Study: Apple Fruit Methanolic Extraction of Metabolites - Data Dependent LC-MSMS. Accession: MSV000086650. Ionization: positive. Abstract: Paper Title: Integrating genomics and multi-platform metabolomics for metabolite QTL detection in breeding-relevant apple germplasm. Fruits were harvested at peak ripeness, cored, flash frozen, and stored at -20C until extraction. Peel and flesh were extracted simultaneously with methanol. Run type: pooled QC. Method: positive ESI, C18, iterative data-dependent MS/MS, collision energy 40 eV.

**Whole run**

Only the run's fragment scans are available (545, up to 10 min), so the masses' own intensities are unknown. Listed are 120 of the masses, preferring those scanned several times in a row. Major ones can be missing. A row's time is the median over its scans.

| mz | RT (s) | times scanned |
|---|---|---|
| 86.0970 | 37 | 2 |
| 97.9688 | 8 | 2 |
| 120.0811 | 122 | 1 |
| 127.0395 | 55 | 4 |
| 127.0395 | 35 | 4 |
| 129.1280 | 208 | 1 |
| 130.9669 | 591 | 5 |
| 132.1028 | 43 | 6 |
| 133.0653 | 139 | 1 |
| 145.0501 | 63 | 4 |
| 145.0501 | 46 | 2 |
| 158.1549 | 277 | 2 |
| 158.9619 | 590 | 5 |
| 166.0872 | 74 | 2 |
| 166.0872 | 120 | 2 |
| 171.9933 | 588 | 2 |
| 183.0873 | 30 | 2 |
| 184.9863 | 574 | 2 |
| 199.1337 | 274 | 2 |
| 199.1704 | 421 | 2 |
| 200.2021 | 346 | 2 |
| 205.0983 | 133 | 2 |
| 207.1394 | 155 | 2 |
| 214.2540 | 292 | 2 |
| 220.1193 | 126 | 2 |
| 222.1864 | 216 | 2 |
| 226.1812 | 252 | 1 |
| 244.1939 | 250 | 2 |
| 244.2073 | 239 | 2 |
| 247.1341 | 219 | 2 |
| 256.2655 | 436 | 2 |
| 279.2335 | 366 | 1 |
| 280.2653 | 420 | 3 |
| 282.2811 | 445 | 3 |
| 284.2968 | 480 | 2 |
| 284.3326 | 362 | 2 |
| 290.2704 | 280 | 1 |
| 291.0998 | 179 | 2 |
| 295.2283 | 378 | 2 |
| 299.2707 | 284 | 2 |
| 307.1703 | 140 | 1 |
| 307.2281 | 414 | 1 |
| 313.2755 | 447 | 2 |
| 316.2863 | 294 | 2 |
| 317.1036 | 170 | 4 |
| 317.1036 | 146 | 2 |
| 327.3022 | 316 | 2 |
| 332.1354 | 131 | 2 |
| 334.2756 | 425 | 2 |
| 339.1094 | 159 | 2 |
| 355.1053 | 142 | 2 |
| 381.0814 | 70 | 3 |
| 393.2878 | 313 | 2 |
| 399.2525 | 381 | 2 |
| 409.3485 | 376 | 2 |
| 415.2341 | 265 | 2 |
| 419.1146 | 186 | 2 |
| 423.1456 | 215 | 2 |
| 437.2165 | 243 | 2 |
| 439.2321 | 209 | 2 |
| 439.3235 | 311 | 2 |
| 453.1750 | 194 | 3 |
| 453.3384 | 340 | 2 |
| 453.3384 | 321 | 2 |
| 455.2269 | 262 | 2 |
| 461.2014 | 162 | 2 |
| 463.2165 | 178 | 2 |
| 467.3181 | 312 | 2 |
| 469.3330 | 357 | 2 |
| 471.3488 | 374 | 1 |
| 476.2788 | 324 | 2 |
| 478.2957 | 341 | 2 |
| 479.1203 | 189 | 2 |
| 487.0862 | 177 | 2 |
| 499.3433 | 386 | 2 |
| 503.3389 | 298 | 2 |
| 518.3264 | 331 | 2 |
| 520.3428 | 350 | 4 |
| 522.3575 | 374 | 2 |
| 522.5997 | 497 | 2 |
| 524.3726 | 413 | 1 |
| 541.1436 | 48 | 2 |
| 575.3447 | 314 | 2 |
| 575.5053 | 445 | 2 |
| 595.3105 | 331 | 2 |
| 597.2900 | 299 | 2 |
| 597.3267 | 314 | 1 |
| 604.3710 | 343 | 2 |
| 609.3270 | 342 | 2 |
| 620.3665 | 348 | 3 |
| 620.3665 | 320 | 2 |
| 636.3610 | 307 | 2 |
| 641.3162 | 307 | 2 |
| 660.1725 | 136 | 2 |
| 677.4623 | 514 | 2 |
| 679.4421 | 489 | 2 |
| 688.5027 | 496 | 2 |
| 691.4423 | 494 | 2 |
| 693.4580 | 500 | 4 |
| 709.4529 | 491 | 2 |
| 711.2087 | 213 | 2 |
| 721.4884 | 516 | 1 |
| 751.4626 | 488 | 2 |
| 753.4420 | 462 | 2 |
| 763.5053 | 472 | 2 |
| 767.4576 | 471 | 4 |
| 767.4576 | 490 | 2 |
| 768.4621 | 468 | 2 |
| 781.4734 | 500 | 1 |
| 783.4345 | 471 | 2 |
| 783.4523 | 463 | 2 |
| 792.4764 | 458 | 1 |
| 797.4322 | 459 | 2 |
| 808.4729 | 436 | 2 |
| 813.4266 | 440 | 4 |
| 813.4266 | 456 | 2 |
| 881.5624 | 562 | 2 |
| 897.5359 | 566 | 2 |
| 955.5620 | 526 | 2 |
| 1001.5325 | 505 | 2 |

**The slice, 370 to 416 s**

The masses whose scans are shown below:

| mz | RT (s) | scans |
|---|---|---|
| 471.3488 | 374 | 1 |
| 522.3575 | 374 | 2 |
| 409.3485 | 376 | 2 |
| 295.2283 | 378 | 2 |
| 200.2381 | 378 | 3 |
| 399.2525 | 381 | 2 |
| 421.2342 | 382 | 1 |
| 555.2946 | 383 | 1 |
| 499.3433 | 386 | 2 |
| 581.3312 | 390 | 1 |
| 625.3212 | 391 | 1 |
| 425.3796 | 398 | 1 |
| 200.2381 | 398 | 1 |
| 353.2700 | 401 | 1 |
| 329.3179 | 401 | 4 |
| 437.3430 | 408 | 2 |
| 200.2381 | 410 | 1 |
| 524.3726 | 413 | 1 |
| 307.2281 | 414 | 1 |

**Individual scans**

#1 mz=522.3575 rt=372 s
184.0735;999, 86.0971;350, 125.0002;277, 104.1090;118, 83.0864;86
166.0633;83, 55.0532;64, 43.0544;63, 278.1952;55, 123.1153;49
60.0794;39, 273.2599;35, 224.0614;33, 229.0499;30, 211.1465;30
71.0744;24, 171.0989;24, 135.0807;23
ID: Composition C26H53NO7P+; not identified further. Confidence 1.00. Likely class: Glycerophospholipids.
Assigned peaks: m/z 43.0544 C3H7+; m/z 83.0864 C6H11+; m/z 86.0971 C5H12N+; m/z 125.0002 C2H6O4P+; m/z 166.0633 C5H13NO3P+; m/z 184.0735 C5H15NO4P+

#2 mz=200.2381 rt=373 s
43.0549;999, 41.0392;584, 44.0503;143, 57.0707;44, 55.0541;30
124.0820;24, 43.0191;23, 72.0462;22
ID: Composition C13H30N+; not identified further. Confidence 1.00. Likely class: Organonitrogen compounds.
Assigned peaks: m/z 41.0392 C3H5+; m/z 43.0549 C3H7+; m/z 44.0503 C2H6N+; m/z 57.0707 C4H9+

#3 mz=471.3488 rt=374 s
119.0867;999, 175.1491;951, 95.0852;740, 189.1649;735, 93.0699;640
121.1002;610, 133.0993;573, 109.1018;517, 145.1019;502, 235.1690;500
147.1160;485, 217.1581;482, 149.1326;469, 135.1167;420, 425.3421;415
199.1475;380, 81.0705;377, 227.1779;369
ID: Composition C30H47O4+; not identified further. Confidence 0.99. Likely class: Prenol lipids.
Assigned peaks: m/z 81.0705 C6H9+; m/z 93.0699 C7H9+; m/z 95.0852 C7H11+; m/z 109.1018 C8H13+; m/z 135.1167 C10H15+; m/z 145.1019 C11H13+; m/z 147.1160 C11H15+; m/z 149.1326 C11H17+; m/z 175.1491 C13H19+; m/z 189.1649 C14H21+; m/z 199.1475 C15H19+; m/z 217.1581 C15H21O+; m/z 235.1690 C15H23O2+; m/z 425.3421 C29H45O2+

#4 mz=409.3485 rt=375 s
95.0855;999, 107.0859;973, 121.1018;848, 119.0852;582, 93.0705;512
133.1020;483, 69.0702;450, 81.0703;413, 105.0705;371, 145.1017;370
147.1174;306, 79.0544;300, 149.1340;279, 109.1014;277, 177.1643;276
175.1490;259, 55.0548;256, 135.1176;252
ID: Level 3: related to the [M+H-H2O]+ ion of Dipterocarpol, CC(C)=CCCC(C)(O)C1CCC2(C)C1CCC1C3(C)CCC(=O)C(C)(C)C3CCC12C, with -CH4 (-16.0313 Da). That gives C29H45O+. The link is tentative.
Assigned peaks: m/z 55.0548 C4H7+; m/z 69.0702 C5H9+; m/z 79.0544 C6H7+; m/z 81.0703 C6H9+; m/z 93.0705 C7H9+; m/z 95.0855 C7H11+; m/z 105.0705 C8H9+; m/z 107.0859 C8H11+; m/z 109.1014 C8H13+; m/z 119.0852 C9H11+; m/z 121.1018 C9H13+; m/z 133.1020 C10H13+; m/z 135.1176 C10H15+; m/z 145.1017 C11H13+; m/z 147.1174 C11H15+; m/z 175.1490 C13H19+; m/z 177.1643 C13H21+

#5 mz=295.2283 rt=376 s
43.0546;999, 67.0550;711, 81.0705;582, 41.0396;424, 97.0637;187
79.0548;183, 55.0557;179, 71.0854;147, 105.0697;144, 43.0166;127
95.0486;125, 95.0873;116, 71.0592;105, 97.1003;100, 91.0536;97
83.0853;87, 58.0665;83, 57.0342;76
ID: Composition C18H31O3+; not identified further. Confidence 0.98.
Assigned peaks: m/z 41.0396 C3H5+; m/z 43.0546 C3H7+; m/z 57.0342 C3H5O+; m/z 67.0550 C5H7+; m/z 71.0854 C5H11+; m/z 79.0548 C6H7+; m/z 81.0705 C6H9+; m/z 83.0853 C6H11+; m/z 91.0536 C7H7+; m/z 95.0486 C6H7O+; m/z 97.1003 C7H13+; m/z 105.0697 C8H9+

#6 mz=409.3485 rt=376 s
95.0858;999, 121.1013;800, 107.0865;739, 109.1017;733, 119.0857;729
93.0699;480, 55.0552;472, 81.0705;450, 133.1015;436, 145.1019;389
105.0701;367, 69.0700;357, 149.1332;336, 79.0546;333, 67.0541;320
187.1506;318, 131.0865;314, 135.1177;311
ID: Composition C29H45O+; not identified further. Confidence 1.00.
Assigned peaks: m/z 55.0552 C4H7+; m/z 67.0541 C5H7+; m/z 69.0700 C5H9+; m/z 79.0546 C6H7+; m/z 81.0705 C6H9+; m/z 93.0699 C7H9+; m/z 95.0858 C7H11+; m/z 105.0701 C8H9+; m/z 107.0865 C8H11+; m/z 109.1017 C8H13+; m/z 119.0857 C9H11+; m/z 121.1013 C9H13+; m/z 131.0865 C10H11+; m/z 133.1015 C10H13+; m/z 135.1177 C10H15+; m/z 145.1019 C11H13+; m/z 149.1332 C11H17+

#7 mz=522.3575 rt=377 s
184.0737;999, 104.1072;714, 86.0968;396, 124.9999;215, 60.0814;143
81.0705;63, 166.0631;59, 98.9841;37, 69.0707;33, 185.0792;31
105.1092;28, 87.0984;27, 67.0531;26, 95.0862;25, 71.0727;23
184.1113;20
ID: Lipid: LPC 18:1 (C26H52NO7P, [M+H]+).
Assigned peaks: m/z 60.0814 C3H10N+; m/z 81.0705 C6H9+; m/z 86.0968 C5H12N+; m/z 104.1072 C5H14NO+; m/z 124.9999 C2H6O4P+; m/z 166.0631 C5H13NO3P+; m/z 184.0737 C5H15NO4P+

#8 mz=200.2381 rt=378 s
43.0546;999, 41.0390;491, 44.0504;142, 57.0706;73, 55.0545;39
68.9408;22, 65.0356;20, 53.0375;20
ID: Composition C13H30N+; not identified further. Confidence 1.00. Likely class: Organonitrogen compounds.
Assigned peaks: m/z 41.0390 C3H5+; m/z 43.0546 C3H7+; m/z 44.0504 C2H6N+; m/z 57.0706 C4H9+

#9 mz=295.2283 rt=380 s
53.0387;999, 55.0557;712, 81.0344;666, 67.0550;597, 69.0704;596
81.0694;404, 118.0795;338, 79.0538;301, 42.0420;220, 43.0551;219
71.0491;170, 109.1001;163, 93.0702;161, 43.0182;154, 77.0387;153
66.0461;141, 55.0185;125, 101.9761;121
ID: C18H31O3+; most likely C18H30O3 as [M+H]+. No structure assigned. Confidence 0.93.
Assigned peaks: m/z 43.0182 C2H3O+; m/z 43.0551 C3H7+; m/z 53.0387 C4H5+; m/z 55.0185 C3H3O+; m/z 67.0550 C5H7+; m/z 69.0704 C5H9+; m/z 71.0491 C4H7O+; m/z 77.0387 C6H5+; m/z 79.0538 C6H7+; m/z 81.0344 C5H5O+; m/z 81.0694 C6H9+; m/z 93.0702 C7H9+

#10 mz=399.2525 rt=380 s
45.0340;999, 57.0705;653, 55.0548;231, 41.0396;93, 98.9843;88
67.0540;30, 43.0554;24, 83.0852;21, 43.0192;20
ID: Likely Tri(butoxyethyl)phosphate, CCCCOCCOP(=O)(OCCOCCCC)OCCOCCCC (C18H39O7P, [M+H]+). Confidence 0.83. Likely class: Organic phosphoric acids and derivatives.
Assigned peaks: m/z 41.0396 C3H5+; m/z 45.0340 C2H5O+; m/z 55.0548 C4H7+; m/z 57.0705 C4H9+ from *CCCC; m/z 98.9843 H4O4P+
Chance of each structure for C18H39O7P [M+H]+: Tri(butoxyethyl)phosphate, CCCCOCCOP(=O)(OCCOCCCC)OCCOCCCC 83%; tris[2-(2-methylpropoxy)ethyl] phosphate, CC(C)COCCOP(=O)(OCCOCC(C)C)OCCOCC(C)C 5%; other 12%

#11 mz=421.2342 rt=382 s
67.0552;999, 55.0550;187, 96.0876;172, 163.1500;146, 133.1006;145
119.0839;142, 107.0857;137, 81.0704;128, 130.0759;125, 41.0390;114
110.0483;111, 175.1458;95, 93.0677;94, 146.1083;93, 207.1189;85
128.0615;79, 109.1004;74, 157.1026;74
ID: Elutes with scan 10, and together they fit one molecule, C18H39O7P, as [M+H]+ there and [M+Na]+ here. Likely Tri(butoxyethyl)phosphate, CCCCOCCOP(=O)(OCCOCCCC)OCCOCCCC or a close isomer (C18H39O7P, [M+Na]+). Confidence 0.86. Likely class: Organic phosphoric acids and derivatives. A better scan would help confirm this.
Assigned peaks: m/z 41.0390 C3H5+; m/z 55.0550 C4H7+; m/z 67.0552 C5H7+; m/z 81.0704 C6H9+; m/z 107.0857 C8H11+; m/z 109.1004 C8H13+; m/z 133.1006 C10H13+
Chance of each structure for C18H39O7P [M+Na]+: Tri(butoxyethyl)phosphate, CCCCOCCOP(=O)(OCCOCCCC)OCCOCCCC 33%; other 67%

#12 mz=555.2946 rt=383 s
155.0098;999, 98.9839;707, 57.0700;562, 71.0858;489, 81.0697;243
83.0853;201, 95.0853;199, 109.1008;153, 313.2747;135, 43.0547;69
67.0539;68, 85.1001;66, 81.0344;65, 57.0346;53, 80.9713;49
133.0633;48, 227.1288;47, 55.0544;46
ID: Probably LPI 16:0, C25H49O12P, as [M+H-H2O]+. A better scan would help confirm this. Confidence 0.70.
Assigned peaks: m/z 43.0547 C3H7+; m/z 55.0544 C4H7+; m/z 57.0700 C4H9+; m/z 67.0539 C5H7+; m/z 71.0858 C5H11+; m/z 81.0344 C5H5O+; m/z 81.0697 C6H9+; m/z 83.0853 C6H11+; m/z 95.0853 C7H11+; m/z 98.9839 H4O4P+; m/z 109.1008 C8H13+; m/z 155.0098 C3H8O5P+; m/z 227.1288 C12H19O4+; m/z 313.2747 C19H37O3+

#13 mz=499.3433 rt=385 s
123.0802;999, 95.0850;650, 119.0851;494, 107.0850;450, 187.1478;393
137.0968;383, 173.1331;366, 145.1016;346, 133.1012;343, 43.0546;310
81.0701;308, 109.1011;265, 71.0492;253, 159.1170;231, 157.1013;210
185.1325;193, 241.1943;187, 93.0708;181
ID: Tentative composition C31H47O5+. Confidence 0.86.
Assigned peaks: m/z 43.0546 C3H7+; m/z 71.0492 C4H7O+; m/z 81.0701 C6H9+; m/z 93.0708 C7H9+; m/z 95.0850 C7H11+; m/z 107.0850 C8H11+; m/z 109.1011 C8H13+; m/z 119.0851 C9H11+; m/z 123.0802 C8H11O+; m/z 133.1012 C10H13+; m/z 137.0968 C9H13O+; m/z 145.1016 C11H13+; m/z 157.1013 C12H13+; m/z 159.1170 C12H15+; m/z 173.1331 C13H17+; m/z 185.1325 C14H17+; m/z 187.1478 C14H19+; m/z 241.1943 C18H25+

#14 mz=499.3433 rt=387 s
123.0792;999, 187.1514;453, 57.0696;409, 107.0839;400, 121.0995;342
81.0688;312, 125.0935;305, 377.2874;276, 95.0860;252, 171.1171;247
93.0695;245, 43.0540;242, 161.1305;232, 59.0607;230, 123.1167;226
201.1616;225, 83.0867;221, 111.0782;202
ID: Tentative composition C31H47O5+.

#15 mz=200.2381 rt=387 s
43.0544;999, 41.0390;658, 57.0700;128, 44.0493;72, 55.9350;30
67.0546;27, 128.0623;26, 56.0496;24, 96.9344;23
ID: Composition C13H30N+; not identified further. Confidence 1.00. Likely class: Organonitrogen compounds.
Assigned peaks: m/z 41.0390 C3H5+; m/z 43.0544 C3H7+; m/z 44.0493 C2H6N+; m/z 57.0700 C4H9+

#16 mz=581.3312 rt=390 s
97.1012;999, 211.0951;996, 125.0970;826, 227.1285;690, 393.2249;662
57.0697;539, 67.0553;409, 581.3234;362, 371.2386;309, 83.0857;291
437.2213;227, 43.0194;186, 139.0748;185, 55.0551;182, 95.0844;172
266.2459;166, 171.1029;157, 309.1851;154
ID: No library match. No confident formula. By mass alone: 125.0970 C8H13O+, 97.1012 C7H13+, 83.0857 C6H11+, 57.0697 C4H9+, 55.0551 C4H7+.

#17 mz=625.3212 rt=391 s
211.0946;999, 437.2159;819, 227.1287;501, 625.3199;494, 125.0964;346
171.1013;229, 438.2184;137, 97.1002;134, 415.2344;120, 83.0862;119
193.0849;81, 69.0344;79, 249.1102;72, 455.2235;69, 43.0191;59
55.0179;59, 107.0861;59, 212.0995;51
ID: Tentative composition C30H50NaO12+.
Assigned peaks: m/z 55.0179 C3H3O+; m/z 69.0344 C4H5O+; m/z 83.0862 C6H11+; m/z 107.0861 C8H11+; m/z 125.0964 C8H13O+; m/z 171.1013 C9H15O3+; m/z 211.0946 C9H16NaO4+; m/z 227.1287 C12H19O4+; m/z 249.1102 C12H18NaO4+; m/z 415.2344 C21H35O8+; m/z 455.2235 C21H36NaO9+; m/z 625.3199 precursor

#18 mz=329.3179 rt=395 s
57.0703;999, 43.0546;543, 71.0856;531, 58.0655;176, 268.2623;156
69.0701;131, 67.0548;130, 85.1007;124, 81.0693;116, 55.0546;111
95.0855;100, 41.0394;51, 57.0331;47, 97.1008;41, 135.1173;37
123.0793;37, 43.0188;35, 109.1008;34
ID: C19H41N2O2+; most likely C19H40N2O2 as [M+H]+. No structure assigned. Confidence 0.78. Likely class: Fatty Acyls.
Assigned peaks: m/z 41.0394 C3H5+; m/z 43.0546 C3H7+; m/z 55.0546 C4H7+; m/z 57.0331 C3H5O+; m/z 57.0703 C4H9+; m/z 58.0655 C3H8N+; m/z 67.0548 C5H7+; m/z 69.0701 C5H9+; m/z 71.0856 C5H11+; m/z 81.0693 C6H9+; m/z 85.1007 C6H13+; m/z 95.0855 C7H11+; m/z 97.1008 C7H13+; m/z 268.2623 C17H34NO+

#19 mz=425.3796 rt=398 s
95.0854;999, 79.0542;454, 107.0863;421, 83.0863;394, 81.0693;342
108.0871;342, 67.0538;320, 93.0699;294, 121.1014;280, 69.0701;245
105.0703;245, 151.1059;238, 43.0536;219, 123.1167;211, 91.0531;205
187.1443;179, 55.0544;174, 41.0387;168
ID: Composition C30H49O+; not identified further. Confidence 0.98.
Assigned peaks: m/z 41.0387 C3H5+; m/z 43.0536 C3H7+; m/z 55.0544 C4H7+; m/z 67.0538 C5H7+; m/z 69.0701 C5H9+; m/z 79.0542 C6H7+; m/z 81.0693 C6H9+; m/z 83.0863 C6H11+; m/z 93.0699 C7H9+; m/z 95.0854 C7H11+; m/z 105.0703 C8H9+; m/z 107.0863 C8H11+; m/z 121.1014 C9H13+; m/z 123.1167 C9H15+

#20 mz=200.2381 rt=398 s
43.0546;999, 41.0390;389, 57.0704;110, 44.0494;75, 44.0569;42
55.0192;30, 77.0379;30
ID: Composition C13H30N+; not identified further. Confidence 1.00. Likely class: Organonitrogen compounds.
Assigned peaks: m/z 41.0390 C3H5+; m/z 43.0546 C3H7+; m/z 44.0494 C2H6N+; m/z 57.0704 C4H9+

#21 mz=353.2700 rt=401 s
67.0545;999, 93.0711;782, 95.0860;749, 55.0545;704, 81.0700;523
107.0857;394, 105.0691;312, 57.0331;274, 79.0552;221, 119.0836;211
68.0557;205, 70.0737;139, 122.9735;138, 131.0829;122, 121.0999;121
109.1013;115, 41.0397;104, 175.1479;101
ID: Probably MG 18:3, C21H36O4, as [M+H]+. Confidence 0.75.
Assigned peaks: m/z 55.0545 C4H7+; m/z 57.0331 C3H5O+; m/z 67.0545 C5H7+; m/z 79.0552 C6H7+; m/z 81.0700 C6H9+; m/z 95.0860 C7H11+; m/z 105.0691 C8H9+; m/z 107.0857 C8H11+; m/z 109.1013 C8H13+; m/z 175.1479 C13H19+

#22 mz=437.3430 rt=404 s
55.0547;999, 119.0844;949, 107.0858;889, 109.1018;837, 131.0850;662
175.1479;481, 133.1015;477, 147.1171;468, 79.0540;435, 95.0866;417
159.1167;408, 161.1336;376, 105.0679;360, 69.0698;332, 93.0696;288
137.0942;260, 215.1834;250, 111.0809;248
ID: Composition C30H45O2+; not identified further. Confidence 0.93. Likely class: Prenol lipids.
Assigned peaks: m/z 55.0547 C4H7+; m/z 69.0698 C5H9+; m/z 79.0540 C6H7+; m/z 93.0696 C7H9+; m/z 107.0858 C8H11+; m/z 109.1018 C8H13+; m/z 111.0809 C7H11O+; m/z 131.0850 C10H11+; m/z 133.1015 C10H13+; m/z 147.1171 C11H15+; m/z 159.1167 C12H15+; m/z 161.1336 C12H17+; m/z 175.1479 C13H19+

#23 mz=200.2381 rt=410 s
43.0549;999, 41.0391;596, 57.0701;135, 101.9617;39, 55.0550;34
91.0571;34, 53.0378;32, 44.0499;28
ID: Composition C13H30N+; not identified further. Confidence 1.00. Likely class: Organonitrogen compounds.
Assigned peaks: m/z 41.0391 C3H5+; m/z 43.0549 C3H7+; m/z 57.0701 C4H9+

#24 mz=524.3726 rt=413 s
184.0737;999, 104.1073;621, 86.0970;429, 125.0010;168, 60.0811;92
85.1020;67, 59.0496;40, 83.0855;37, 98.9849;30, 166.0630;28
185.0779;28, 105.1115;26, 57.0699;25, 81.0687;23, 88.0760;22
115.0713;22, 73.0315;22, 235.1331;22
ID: [M+H]+ of LPC 18:0, C26H54NO7P (rule-based lipid annotation). The spectrum gives chain length, not branching or attachment site.
Assigned peaks: m/z 60.0811 C3H10N+; m/z 85.1020 C6H13+; m/z 86.0970 C5H12N+; m/z 104.1073 C5H14NO+; m/z 184.0737 C5H15NO4P+

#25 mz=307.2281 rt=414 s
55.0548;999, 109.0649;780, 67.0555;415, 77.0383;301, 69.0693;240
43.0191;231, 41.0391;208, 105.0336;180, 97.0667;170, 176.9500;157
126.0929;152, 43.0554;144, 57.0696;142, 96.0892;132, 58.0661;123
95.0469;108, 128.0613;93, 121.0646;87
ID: Composition C19H31O3+; not identified further. Confidence 0.94.
Assigned peaks: m/z 41.0391 C3H5+; m/z 55.0548 C4H7+; m/z 57.0696 C4H9+; m/z 69.0693 C5H9+; m/z 77.0383 C6H5+; m/z 105.0336 C7H5O+; m/z 109.0649 C7H9O+; m/z 121.0646 C8H9O+

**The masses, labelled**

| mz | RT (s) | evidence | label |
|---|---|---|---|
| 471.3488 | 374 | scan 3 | C30H47O4+ |
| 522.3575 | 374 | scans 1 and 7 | LPC 18:1, C26H52NO7P [M+H]+ |
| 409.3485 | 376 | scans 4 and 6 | C29H45O+ |
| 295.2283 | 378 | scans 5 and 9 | probably C18H30O3 [M+H]+ |
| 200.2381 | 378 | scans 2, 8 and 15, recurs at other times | C13H30N+ (perhaps background, or a peak's tail) |
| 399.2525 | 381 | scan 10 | likely Tri(butoxyethyl)phosphate, C18H39O7P [M+H]+, usually a lab contaminant |
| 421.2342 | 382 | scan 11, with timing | probably [M+Na]+ of the molecule that gives 399.2525 (likely Tri(butoxyethyl)phosphate), usually a lab contaminant |
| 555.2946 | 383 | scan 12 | likely LPI 16:0, C25H49O12P [M+H-H2O]+ |
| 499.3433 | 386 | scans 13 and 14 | tentatively C31H47O5+ |
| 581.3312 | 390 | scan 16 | no label |
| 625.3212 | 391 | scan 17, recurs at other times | tentatively C30H50NaO12+ (perhaps background, or a peak's tail) |
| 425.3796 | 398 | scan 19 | C30H49O+ |
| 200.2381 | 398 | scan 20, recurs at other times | C13H30N+ (perhaps background, or a peak's tail) |
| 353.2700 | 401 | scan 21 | likely MG 18:3, C21H36O4 [M+H]+ |
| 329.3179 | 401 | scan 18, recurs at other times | probably C19H40N2O2 [M+H]+ (perhaps background, or a peak's tail) |
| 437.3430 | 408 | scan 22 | C30H45O2+ |
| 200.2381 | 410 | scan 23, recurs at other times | C13H30N+ (perhaps background, or a peak's tail) |
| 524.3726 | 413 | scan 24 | LPC 18:0, C26H54NO7P [M+H]+ |
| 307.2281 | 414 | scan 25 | C19H31O3+ |

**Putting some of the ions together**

- At 381 s, 2 masses probably come from one molecule, likely Tri(butoxyethyl)phosphate (C18H39O7P), usually a lab contaminant: 399.2525 [M+H]+ and 421.2342 [M+Na]+.